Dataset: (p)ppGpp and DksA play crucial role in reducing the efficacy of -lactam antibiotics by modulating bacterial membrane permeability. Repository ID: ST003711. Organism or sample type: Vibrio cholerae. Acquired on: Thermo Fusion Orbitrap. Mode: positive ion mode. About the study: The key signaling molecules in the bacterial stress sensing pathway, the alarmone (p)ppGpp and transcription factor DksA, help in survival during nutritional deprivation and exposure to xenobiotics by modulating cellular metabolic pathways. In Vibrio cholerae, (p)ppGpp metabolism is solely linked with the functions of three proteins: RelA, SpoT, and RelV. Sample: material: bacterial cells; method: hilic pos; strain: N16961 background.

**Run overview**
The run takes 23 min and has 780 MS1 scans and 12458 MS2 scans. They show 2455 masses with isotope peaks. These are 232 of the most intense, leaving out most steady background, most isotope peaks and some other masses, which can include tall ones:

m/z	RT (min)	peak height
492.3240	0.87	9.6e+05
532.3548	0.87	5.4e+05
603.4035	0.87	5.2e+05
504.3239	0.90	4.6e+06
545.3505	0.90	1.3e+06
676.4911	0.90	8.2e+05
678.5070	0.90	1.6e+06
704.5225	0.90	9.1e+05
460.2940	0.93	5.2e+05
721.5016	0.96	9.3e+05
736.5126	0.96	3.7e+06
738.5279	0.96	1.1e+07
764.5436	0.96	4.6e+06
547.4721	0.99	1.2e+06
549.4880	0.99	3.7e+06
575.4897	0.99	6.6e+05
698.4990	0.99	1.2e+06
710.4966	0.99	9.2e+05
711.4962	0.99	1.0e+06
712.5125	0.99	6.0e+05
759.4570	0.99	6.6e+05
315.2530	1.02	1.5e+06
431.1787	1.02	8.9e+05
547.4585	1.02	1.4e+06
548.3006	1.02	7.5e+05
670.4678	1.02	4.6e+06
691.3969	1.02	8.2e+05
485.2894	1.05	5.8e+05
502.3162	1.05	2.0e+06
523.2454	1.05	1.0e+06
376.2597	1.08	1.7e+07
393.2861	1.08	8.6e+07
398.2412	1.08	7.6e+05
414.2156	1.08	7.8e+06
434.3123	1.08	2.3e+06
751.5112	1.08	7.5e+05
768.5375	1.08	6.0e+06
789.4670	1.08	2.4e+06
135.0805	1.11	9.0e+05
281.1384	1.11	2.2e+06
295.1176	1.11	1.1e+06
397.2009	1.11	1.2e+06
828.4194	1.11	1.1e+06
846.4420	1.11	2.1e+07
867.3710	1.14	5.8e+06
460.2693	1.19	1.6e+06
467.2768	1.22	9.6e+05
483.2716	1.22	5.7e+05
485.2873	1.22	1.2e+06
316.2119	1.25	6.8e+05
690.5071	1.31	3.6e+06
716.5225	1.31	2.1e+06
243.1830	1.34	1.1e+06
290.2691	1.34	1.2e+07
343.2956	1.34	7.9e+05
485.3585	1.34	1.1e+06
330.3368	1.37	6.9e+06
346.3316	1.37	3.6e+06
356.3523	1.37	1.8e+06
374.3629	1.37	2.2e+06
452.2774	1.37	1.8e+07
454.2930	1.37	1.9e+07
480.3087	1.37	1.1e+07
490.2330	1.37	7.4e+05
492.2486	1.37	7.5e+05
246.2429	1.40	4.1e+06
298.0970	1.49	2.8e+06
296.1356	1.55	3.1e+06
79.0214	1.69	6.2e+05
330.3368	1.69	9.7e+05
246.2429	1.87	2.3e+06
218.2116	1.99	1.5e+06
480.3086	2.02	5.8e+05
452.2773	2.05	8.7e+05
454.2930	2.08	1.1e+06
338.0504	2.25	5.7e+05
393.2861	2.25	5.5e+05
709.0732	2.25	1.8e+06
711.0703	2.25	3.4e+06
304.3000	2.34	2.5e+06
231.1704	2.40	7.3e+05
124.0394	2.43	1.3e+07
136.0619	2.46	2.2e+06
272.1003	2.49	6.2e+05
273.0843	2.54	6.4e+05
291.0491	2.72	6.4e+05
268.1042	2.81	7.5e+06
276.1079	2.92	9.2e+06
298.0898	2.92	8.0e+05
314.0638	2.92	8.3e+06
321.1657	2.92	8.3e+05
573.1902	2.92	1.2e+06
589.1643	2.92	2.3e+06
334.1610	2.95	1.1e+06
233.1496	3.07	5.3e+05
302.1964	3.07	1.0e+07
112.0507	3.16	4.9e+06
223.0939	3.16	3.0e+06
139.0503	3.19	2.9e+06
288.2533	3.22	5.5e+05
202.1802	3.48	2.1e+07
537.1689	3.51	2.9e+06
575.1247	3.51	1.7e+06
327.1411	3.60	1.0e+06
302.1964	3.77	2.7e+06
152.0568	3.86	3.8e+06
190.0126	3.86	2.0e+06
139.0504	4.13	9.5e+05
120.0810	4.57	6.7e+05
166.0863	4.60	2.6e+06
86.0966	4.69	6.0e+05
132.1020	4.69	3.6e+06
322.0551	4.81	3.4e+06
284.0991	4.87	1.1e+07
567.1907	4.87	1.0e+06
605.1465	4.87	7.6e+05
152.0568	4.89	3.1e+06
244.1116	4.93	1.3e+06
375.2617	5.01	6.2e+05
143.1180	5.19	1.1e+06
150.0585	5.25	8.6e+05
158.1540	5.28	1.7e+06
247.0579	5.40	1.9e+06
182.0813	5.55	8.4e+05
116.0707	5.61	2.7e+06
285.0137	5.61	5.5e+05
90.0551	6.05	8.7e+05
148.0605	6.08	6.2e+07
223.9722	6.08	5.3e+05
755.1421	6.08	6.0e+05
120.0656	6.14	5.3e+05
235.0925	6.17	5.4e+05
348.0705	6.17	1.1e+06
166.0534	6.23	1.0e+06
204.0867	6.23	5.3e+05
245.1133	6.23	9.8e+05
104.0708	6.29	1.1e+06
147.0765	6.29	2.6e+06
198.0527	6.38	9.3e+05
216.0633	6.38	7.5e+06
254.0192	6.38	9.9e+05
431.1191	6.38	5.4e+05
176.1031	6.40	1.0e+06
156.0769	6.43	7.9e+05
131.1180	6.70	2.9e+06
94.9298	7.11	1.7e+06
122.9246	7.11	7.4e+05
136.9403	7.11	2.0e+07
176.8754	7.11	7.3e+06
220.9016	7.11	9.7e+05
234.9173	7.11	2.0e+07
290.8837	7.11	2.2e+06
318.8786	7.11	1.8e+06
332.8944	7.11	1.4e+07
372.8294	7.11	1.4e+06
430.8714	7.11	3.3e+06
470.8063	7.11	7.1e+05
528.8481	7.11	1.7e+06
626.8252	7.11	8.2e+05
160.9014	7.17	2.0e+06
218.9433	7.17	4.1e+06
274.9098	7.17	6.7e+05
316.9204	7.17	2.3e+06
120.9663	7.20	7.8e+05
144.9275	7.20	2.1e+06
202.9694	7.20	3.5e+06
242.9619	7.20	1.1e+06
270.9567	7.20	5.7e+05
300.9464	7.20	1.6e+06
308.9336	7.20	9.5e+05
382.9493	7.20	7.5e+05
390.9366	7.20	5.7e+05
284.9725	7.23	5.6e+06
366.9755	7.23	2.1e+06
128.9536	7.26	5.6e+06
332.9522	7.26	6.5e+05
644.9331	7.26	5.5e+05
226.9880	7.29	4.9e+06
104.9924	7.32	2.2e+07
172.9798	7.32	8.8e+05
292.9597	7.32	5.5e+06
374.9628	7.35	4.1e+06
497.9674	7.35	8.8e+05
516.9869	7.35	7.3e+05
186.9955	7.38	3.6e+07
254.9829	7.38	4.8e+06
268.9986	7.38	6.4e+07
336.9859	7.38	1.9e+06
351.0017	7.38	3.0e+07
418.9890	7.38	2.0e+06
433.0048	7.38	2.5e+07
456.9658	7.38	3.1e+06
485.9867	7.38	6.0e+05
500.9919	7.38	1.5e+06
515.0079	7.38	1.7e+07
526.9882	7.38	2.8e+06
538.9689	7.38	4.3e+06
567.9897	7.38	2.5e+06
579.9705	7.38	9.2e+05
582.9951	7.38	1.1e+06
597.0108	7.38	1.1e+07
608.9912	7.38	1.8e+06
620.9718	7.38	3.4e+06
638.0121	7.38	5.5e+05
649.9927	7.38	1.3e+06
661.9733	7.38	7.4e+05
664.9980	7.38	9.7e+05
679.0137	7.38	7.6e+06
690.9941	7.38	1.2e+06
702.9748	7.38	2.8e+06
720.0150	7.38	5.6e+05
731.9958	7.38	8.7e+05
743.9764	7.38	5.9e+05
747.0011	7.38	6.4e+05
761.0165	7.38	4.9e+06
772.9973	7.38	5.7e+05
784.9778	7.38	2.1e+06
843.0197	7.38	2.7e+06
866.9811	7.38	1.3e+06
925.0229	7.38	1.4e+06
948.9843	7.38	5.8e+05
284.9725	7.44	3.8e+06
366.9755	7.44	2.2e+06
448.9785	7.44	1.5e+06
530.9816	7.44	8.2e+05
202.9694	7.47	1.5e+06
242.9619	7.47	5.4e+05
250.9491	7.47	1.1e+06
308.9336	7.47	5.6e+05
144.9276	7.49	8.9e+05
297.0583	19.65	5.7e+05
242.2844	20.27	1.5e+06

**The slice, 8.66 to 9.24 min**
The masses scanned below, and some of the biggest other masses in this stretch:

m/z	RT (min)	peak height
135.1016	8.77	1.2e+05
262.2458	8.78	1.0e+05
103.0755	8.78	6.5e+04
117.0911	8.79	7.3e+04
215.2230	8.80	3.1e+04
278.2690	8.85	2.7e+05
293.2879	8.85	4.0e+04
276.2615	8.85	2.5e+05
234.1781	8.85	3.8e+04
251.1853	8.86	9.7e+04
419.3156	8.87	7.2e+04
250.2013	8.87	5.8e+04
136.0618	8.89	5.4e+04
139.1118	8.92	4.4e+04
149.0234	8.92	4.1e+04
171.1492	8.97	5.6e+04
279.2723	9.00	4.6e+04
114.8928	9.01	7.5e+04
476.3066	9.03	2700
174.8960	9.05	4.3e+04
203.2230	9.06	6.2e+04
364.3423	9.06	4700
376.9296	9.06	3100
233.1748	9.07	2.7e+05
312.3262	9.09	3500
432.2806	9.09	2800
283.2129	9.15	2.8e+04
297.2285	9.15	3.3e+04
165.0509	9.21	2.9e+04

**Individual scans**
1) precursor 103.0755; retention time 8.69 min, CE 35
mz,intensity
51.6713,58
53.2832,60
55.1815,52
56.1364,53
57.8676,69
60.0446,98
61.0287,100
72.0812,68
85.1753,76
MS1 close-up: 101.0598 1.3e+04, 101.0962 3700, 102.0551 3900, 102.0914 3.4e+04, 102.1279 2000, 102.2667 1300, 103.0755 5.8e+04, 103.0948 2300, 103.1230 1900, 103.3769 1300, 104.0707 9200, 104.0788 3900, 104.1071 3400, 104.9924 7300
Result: Composition C5H11O2+; not identified further. May be an in-source fragment. Much of the strong signal is not assigned to this ion.

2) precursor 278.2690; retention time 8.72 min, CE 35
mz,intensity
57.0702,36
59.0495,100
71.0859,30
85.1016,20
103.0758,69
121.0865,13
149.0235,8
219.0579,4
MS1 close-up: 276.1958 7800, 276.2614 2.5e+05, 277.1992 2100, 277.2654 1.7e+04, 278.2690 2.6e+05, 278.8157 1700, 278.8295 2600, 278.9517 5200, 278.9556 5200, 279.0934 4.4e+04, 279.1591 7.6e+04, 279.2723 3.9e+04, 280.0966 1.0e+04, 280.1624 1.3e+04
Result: Tentatively 1-[2-(2-methoxyethoxy)ethoxy]decane, CCCCCCCCCCOCCOCCOC or a related isomer (C15H32O3, [M+NH4]+). Confidence 0.52. Likely class: Organooxygen compounds.
Assigned peaks:
- 121.0865 C5H13O3+
- 103.0758 C5H11O2+
- 85.1016 C6H13+
- 71.0859 C5H11+
- 59.0495 C3H7O+
- 57.0702 C4H9+

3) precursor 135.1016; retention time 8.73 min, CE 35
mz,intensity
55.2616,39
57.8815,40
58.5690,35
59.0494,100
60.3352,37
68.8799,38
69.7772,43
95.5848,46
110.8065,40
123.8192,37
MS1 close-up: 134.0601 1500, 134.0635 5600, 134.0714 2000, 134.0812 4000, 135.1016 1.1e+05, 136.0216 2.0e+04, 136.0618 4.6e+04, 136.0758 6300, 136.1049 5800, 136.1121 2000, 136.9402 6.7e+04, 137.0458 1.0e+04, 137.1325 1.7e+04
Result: Composition C6H15O3+; not identified further. A better scan would help confirm this. Much of the strong signal is not assigned to this ion.

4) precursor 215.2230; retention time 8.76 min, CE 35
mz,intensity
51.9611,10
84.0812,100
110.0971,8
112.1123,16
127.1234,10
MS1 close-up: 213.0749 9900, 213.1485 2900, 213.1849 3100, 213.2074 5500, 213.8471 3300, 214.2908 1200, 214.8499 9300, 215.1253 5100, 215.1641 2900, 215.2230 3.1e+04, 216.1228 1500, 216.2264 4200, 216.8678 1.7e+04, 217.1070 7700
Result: C11H27N4+; most likely C11H26N4 as [M+H]+. No structure assigned. Confidence 0.87. Likely class: Organonitrogen compounds.
Assigned peaks:
- 127.1234 C7H15N2+
- 112.1123 C7H14N+
- 110.0971 C7H12N+
- 84.0812 C5H10N+

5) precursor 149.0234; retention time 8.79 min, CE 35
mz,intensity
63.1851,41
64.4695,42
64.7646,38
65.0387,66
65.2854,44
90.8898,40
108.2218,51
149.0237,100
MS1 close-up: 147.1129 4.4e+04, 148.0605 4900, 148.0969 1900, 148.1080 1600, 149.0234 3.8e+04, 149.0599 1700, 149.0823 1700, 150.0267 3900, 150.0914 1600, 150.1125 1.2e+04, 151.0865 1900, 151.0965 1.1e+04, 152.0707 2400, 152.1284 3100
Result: Composition C8H5O3+; not identified further. A better scan would help confirm this. Much of the strong signal is not assigned to this ion.

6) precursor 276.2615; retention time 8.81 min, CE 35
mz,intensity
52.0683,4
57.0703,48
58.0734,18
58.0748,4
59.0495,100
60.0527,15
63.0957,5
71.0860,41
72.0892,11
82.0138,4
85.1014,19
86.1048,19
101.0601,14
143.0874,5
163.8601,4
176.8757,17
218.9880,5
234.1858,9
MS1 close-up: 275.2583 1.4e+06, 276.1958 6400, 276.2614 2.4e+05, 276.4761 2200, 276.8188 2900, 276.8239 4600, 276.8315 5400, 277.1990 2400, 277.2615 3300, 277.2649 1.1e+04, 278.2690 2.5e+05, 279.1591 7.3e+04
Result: C16H35O3+; most likely C16H34O3 as [M+H]+. No structure assigned. What was isolated is the M+1 isotope of that ion. Confidence 0.92.

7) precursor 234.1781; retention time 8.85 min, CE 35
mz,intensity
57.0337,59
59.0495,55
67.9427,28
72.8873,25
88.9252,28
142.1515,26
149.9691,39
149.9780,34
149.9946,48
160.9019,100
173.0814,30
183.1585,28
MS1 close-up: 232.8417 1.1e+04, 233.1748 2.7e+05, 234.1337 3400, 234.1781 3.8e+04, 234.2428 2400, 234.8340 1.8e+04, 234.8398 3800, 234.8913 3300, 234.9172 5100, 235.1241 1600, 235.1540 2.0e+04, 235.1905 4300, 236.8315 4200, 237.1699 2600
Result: Ion formula probably C12H25O4+. What was isolated is the M+1 isotope of that ion.

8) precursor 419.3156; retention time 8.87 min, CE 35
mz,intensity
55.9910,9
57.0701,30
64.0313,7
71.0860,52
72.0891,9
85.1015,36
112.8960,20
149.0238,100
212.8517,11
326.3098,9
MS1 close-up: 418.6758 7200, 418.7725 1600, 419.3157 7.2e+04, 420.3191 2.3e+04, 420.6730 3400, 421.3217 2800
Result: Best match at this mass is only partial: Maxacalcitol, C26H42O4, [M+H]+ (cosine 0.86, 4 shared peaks). Candidate ion formulas, none certain: C26H43O4+, score 0.79. Under C26H43O4+: fragments: 149.0238 C8H5O3+, 85.1015 C6H13+, 71.0860 C5H11+, 57.0701 C4H9+.

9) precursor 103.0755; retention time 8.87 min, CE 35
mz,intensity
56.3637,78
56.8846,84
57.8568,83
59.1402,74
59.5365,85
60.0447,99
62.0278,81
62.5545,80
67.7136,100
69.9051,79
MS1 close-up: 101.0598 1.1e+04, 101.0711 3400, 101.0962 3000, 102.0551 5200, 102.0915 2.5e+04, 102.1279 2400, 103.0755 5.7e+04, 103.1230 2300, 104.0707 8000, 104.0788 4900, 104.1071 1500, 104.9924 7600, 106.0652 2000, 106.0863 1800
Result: C5H11O2+; most likely C5H10O2 as [M+H]+. No structure assigned. Much of the strong signal is not assigned to this ion.

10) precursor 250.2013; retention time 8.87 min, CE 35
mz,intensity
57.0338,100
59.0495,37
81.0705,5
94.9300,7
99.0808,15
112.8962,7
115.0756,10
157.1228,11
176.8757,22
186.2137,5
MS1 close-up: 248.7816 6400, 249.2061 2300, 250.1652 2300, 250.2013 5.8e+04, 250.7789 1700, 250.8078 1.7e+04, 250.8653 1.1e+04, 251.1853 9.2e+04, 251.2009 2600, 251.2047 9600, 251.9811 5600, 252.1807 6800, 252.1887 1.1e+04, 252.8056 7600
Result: Ion formula probably C12H28NO4+. Confidence 0.67.
Ranked candidates for C12H24O4 [M+NH4]+:
- C=CCOCC(C)OCC(C)OCC(C)O, p=0.31
- 2-[2-(2-prop-2-enoxypropoxy)propoxy]propan-1-ol, C=CCOC(C)COC(C)COC(C)CO, p=0.05
- something else, p=0.64
Assigned peaks:
- 157.1228 C9H17O2+
- 115.0756 C6H11O2+
- 99.0808 C6H11O+
- 81.0705 C6H9+
- 59.0495 C3H7O+
- 57.0338 C3H5O+

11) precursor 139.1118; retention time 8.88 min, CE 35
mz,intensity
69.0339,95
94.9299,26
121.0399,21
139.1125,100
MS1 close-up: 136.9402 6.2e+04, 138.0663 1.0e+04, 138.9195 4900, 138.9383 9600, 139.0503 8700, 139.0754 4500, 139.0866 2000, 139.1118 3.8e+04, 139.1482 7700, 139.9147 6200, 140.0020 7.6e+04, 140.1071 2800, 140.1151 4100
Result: C9H15O+; most likely C9H14O as [M+H]+. No structure assigned. Confidence 0.88. The spectrum may be mixed.
Ranked candidates for C9H14O [M+H]+:
- Isophorone, CC1=CC(=O)CC(C)(C)C1, p=0.28
- 2-pentylfuran, CCCCCc1ccco1, p=0.09
- something else, p=0.63
Assigned peaks:
- 139.1125 C9H15O+ (precursor)
- 69.0339 C4H5O+

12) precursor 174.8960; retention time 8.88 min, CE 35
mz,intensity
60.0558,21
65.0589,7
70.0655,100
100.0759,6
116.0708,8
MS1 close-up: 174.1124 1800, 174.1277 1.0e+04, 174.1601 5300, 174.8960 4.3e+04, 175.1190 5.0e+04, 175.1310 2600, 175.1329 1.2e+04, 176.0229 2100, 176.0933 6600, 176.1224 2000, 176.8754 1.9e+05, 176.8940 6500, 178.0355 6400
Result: Unassigned. The spectrum may be mixed.

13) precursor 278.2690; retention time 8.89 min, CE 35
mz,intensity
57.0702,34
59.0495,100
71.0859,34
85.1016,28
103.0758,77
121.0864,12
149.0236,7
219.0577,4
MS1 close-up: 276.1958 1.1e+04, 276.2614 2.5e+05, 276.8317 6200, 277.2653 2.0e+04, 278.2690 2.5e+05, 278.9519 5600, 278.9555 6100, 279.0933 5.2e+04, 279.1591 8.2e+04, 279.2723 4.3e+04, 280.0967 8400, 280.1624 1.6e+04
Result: Tentatively 1-[2-(2-methoxyethoxy)ethoxy]decane, CCCCCCCCCCOCCOCCOC or a related isomer (C15H32O3, [M+NH4]+). Confidence 0.52. Likely class: Organooxygen compounds.
Assigned peaks:
- 121.0864 C5H13O3+
- 103.0758 C5H11O2+
- 85.1016 C6H13+
- 71.0859 C5H11+
- 59.0495 C3H7O+
- 57.0702 C4H9+

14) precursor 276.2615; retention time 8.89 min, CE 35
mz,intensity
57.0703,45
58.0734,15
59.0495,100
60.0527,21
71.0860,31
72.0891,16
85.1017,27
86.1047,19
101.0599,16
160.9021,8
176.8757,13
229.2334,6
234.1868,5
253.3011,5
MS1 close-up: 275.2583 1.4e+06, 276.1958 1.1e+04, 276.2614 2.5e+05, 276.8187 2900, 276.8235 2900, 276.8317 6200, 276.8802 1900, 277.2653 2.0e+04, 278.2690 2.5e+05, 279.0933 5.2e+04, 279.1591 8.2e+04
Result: C16H35O3+; most likely C16H34O3 as [M+H]+. No structure assigned. What was isolated is the M+1 isotope of that ion. Confidence 0.92.

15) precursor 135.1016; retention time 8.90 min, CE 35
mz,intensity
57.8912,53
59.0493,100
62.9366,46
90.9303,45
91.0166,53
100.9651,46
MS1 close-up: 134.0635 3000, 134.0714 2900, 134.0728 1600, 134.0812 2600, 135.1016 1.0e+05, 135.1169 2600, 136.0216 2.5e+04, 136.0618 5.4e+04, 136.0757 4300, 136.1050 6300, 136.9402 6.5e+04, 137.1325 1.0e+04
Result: C6H15O3+; most likely C6H14O3 as [M+H]+. No structure assigned. Much of the strong signal is not assigned to this ion.

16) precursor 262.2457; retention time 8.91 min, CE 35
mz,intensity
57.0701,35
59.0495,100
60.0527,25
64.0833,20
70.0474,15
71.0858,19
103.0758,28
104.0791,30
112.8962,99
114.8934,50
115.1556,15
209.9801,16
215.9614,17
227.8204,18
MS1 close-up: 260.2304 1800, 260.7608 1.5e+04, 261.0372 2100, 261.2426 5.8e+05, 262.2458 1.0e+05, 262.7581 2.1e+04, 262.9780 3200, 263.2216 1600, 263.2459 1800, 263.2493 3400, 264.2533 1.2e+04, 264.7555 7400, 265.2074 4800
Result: Composition C15H33O3+; not identified further. What was isolated is the M+1 isotope of that ion.

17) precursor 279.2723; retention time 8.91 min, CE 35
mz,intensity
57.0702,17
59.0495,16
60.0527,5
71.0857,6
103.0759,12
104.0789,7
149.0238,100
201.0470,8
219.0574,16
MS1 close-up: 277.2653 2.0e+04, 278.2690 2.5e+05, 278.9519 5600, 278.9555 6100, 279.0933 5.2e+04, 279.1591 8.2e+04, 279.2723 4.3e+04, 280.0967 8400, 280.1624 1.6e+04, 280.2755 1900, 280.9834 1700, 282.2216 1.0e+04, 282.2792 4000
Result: Composition C15H36NO3+; not identified further. What was isolated is the M+1 isotope of that ion. The spectrum may be mixed.

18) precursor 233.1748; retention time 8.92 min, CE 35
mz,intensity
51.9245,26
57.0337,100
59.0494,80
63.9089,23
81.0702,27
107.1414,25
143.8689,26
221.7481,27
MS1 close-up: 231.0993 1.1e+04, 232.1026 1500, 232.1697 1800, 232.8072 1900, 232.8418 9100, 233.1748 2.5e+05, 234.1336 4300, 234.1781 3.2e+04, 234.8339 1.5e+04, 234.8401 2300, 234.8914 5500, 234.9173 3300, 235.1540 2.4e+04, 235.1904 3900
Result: Composition C12H25O4+; not identified further. A better scan would help confirm this. Confidence 0.97.
Ranked candidates:
- C=CCOCC(C)OCC(C)OCC(C)O as [M+H]+, p=0.13
- Tetrapropylene glycol, CC(O)COC(C)COC(C)COC(C)CO as [M+H-H2O]+, p=0.04
- something else, p=0.83
Assigned peaks:
- 81.0702 C6H9+
- 59.0494 C3H7O+
- 57.0337 C3H5O+

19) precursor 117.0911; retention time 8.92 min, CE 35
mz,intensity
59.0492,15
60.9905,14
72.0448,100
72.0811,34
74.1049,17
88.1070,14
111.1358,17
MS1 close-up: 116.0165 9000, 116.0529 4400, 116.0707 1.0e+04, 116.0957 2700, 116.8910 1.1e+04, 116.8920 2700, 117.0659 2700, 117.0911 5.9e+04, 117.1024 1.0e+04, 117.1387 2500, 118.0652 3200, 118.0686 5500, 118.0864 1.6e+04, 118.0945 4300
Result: C6H13O2+; most likely C6H12O2 as [M+H]+. No structure assigned. Much of the strong signal is not assigned to this ion.

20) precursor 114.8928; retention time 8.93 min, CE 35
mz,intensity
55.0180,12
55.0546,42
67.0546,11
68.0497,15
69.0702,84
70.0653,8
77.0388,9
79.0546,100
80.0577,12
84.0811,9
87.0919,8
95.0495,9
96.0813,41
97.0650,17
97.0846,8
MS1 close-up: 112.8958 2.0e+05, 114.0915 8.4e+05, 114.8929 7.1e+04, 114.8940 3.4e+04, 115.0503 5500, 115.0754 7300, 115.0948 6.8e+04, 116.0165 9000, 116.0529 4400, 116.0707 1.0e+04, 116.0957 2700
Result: Not annotated. The spectrum may be mixed.

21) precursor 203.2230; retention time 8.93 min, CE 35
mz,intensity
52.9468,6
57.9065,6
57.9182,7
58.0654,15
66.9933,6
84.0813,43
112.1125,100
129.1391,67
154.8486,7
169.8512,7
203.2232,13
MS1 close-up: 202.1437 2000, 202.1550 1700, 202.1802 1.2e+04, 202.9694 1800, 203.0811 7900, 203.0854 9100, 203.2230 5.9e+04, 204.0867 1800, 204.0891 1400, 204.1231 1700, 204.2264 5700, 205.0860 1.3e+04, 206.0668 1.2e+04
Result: Composition C10H27N4+; not identified further. Confidence 0.98. Likely class: Organonitrogen compounds. A better scan would help confirm this.
Assigned peaks:
- 203.2232 C10H27N4+ (precursor)
- 129.1391 C7H17N2+
- 84.0813 C5H10N+
- 58.0654 C3H8N+

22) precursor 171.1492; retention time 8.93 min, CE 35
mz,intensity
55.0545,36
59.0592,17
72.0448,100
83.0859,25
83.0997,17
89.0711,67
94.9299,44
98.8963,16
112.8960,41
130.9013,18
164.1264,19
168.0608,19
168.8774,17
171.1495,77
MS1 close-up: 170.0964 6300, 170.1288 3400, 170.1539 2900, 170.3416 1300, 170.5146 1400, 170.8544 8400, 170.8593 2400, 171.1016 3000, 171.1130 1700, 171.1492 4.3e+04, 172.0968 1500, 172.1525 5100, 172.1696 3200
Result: C9H19N2O+; most likely C9H18N2O as [M+H]+. No structure assigned. A better scan would help confirm this. Confidence 0.88.
Ranked candidates for C9H18N2O [M+H]+:
- 3-Cyclohexyl-1,1-dimethylurea, CN(C)C(=O)NC1CCCCC1, p=0.47
- something else, p=0.53
Assigned peaks:
- 171.1495 C9H19N2O+ (precursor)
- 89.0711 C3H9N2O+
- 83.0859 C6H11+
- 72.0448 C3H6NO+
- 55.0545 C4H7+

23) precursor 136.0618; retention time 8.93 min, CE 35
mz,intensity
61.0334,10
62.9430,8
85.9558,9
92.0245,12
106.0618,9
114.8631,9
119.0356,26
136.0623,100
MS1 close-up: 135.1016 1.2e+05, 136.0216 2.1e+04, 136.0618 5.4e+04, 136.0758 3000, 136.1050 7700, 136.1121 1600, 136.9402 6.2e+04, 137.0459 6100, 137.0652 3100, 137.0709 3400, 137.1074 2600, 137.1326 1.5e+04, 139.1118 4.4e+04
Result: Composition C5H6N5+; not identified further.

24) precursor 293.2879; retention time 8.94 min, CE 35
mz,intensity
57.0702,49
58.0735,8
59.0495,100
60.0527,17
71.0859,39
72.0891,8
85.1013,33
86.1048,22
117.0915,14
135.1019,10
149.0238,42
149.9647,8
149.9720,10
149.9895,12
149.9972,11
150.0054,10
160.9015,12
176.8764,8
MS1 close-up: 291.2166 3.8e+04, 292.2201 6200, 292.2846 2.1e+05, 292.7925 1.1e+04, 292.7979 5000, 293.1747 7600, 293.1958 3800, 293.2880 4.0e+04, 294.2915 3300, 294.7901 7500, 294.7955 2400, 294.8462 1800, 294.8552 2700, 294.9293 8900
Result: C16H38NO3+; most likely C16H34O3 as [M+NH4]+. No structure assigned. What was isolated is the M+1 isotope of that ion. Confidence 0.89.

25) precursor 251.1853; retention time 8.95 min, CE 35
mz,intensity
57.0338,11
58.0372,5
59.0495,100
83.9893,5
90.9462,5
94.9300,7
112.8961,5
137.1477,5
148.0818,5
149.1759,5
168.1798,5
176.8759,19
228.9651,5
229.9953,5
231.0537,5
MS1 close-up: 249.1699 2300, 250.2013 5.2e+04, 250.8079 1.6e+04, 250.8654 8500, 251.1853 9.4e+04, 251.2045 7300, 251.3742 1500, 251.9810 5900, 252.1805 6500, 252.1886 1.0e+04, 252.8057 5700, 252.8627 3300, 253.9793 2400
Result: [M+H]+ of C12H26O5; best candidate, uncertain: Tetrapropylene glycol, CC(O)COC(C)COC(C)COC(C)CO. A better scan would help confirm this. Confidence 0.59.
Ranked candidates for C12H26O5 [M+H]+:
- Tetrapropylene glycol, CC(O)COC(C)COC(C)COC(C)CO, p=0.59
- CC(O)COC(C)COCC(C)OCC(C)O, p=0.04
- something else, p=0.37
Assigned peaks:
- 59.0495 C3H7O+
- 57.0338 C3H5O+

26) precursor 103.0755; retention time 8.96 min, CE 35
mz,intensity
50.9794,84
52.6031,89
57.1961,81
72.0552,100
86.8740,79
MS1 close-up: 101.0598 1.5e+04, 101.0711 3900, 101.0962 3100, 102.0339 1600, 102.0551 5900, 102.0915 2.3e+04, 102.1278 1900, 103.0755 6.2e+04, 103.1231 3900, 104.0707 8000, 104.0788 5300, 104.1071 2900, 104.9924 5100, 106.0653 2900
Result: C5H11O2+; most likely C5H10O2 as [M+H]+. No structure assigned. Much of the strong signal is not assigned to this ion.

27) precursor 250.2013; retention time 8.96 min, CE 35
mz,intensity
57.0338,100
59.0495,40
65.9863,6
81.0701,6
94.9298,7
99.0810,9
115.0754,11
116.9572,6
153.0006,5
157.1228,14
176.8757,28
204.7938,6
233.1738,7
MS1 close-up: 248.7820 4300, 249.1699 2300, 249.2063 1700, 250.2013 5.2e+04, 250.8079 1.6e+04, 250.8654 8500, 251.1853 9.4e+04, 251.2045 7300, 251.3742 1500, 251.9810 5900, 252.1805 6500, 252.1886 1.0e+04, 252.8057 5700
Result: Ion formula probably C12H28NO4+. Confidence 0.67.
Ranked candidates for C12H24O4 [M+NH4]+:
- C=CCOCC(C)OCC(C)OCC(C)O, p=0.31
- 2-[2-(2-prop-2-enoxypropoxy)propoxy]propan-1-ol, C=CCOC(C)COC(C)COC(C)CO, p=0.05
- something else, p=0.64
Assigned peaks:
- 157.1228 C9H17O2+
- 115.0754 C6H11O2+
- 99.0810 C6H11O+
- 81.0701 C6H9+
- 59.0495 C3H7O+
- 57.0338 C3H5O+

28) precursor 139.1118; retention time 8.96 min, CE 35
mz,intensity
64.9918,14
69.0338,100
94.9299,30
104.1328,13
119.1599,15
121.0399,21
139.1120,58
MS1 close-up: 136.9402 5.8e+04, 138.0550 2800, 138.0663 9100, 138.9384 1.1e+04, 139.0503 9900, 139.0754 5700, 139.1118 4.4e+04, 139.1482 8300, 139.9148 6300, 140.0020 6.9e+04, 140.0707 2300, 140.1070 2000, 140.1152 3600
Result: C9H15O+; most likely C9H14O as [M+H]+. No structure assigned. Confidence 0.86.
Ranked candidates for C9H14O [M+H]+:
- Isophorone, CC1=CC(=O)CC(C)(C)C1, p=0.27
- 2-pentylfuran, CCCCCc1ccco1, p=0.09
- something else, p=0.64
Assigned peaks:
- 139.1120 C9H15O+ (precursor)
- 69.0338 C4H5O+

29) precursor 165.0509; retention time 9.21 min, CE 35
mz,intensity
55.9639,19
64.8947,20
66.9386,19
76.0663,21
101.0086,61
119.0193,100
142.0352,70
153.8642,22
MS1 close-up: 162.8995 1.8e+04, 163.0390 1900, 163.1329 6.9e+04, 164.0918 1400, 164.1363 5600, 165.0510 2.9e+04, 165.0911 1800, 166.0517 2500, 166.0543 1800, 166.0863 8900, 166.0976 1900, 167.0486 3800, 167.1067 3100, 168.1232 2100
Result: Reads as magnesium adduct ion (MgC6H9N2O2+). Confidence 0.65.

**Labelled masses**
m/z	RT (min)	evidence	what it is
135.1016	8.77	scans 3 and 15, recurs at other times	probably C6H14O3 [M+H]+ (the spectrum may be mixed) (perhaps background, or a peak's tail)
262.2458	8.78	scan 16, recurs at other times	perhaps an isotope peak of C15H33O3+ (perhaps background, or a peak's tail)
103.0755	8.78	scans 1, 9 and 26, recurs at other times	probably C5H10O2 [M+H]+ (the spectrum may be mixed) (perhaps background, or a peak's tail)
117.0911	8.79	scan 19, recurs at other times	probably C6H12O2 [M+H]+ (the spectrum may be mixed) (perhaps background, or a peak's tail)
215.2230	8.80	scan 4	probably C11H26N4 [M+H]+
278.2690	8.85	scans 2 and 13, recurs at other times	tentatively 1-[2-(2-methoxyethoxy)ethoxy]decane or an isomer, C15H32O3 [M+NH4]+, usually a lab contaminant (perhaps background, or a peak's tail)
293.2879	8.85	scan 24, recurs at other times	perhaps an isotope peak of C16H38NO3+ (perhaps background, or a peak's tail)
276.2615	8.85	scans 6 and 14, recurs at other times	perhaps an isotope peak of C16H35O3+ (perhaps background, or a peak's tail)
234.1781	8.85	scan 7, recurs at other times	perhaps an isotope peak of C12H25O4+ (perhaps background, or a peak's tail)
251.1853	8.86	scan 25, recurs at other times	tentatively Tetrapropylene glycol, C12H26O5 [M+H]+, usually a lab contaminant (perhaps background, or a peak's tail)
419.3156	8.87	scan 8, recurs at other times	not assigned (perhaps background, or a peak's tail)
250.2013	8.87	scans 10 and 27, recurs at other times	tentatively C12H28NO4+ (perhaps background, or a peak's tail)
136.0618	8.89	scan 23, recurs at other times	probably C5H6N5+ (perhaps background, or a peak's tail)
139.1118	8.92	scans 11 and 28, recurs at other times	probably C9H14O [M+H]+ (the spectrum may be mixed) (perhaps background, or a peak's tail)
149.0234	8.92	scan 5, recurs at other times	probably C8H5O3+ (the spectrum may be mixed) (perhaps background, or a peak's tail)
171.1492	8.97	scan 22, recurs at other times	probably C9H18N2O [M+H]+ (perhaps background, or a peak's tail)
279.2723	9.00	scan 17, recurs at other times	perhaps an isotope peak of C15H36NO3+ (perhaps background, or a peak's tail)
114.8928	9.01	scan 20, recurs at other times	not assigned (perhaps background, or a peak's tail)
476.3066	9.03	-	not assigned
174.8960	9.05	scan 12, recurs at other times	not assigned (perhaps background, or a peak's tail)
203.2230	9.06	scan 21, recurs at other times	probably C10H27N4+ (perhaps background, or a peak's tail)
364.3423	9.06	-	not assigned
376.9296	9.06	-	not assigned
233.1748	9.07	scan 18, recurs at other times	probably C12H25O4+ (perhaps background, or a peak's tail)
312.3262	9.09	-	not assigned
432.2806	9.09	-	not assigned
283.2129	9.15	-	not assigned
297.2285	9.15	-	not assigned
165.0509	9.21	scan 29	probably a magnesium adduct ion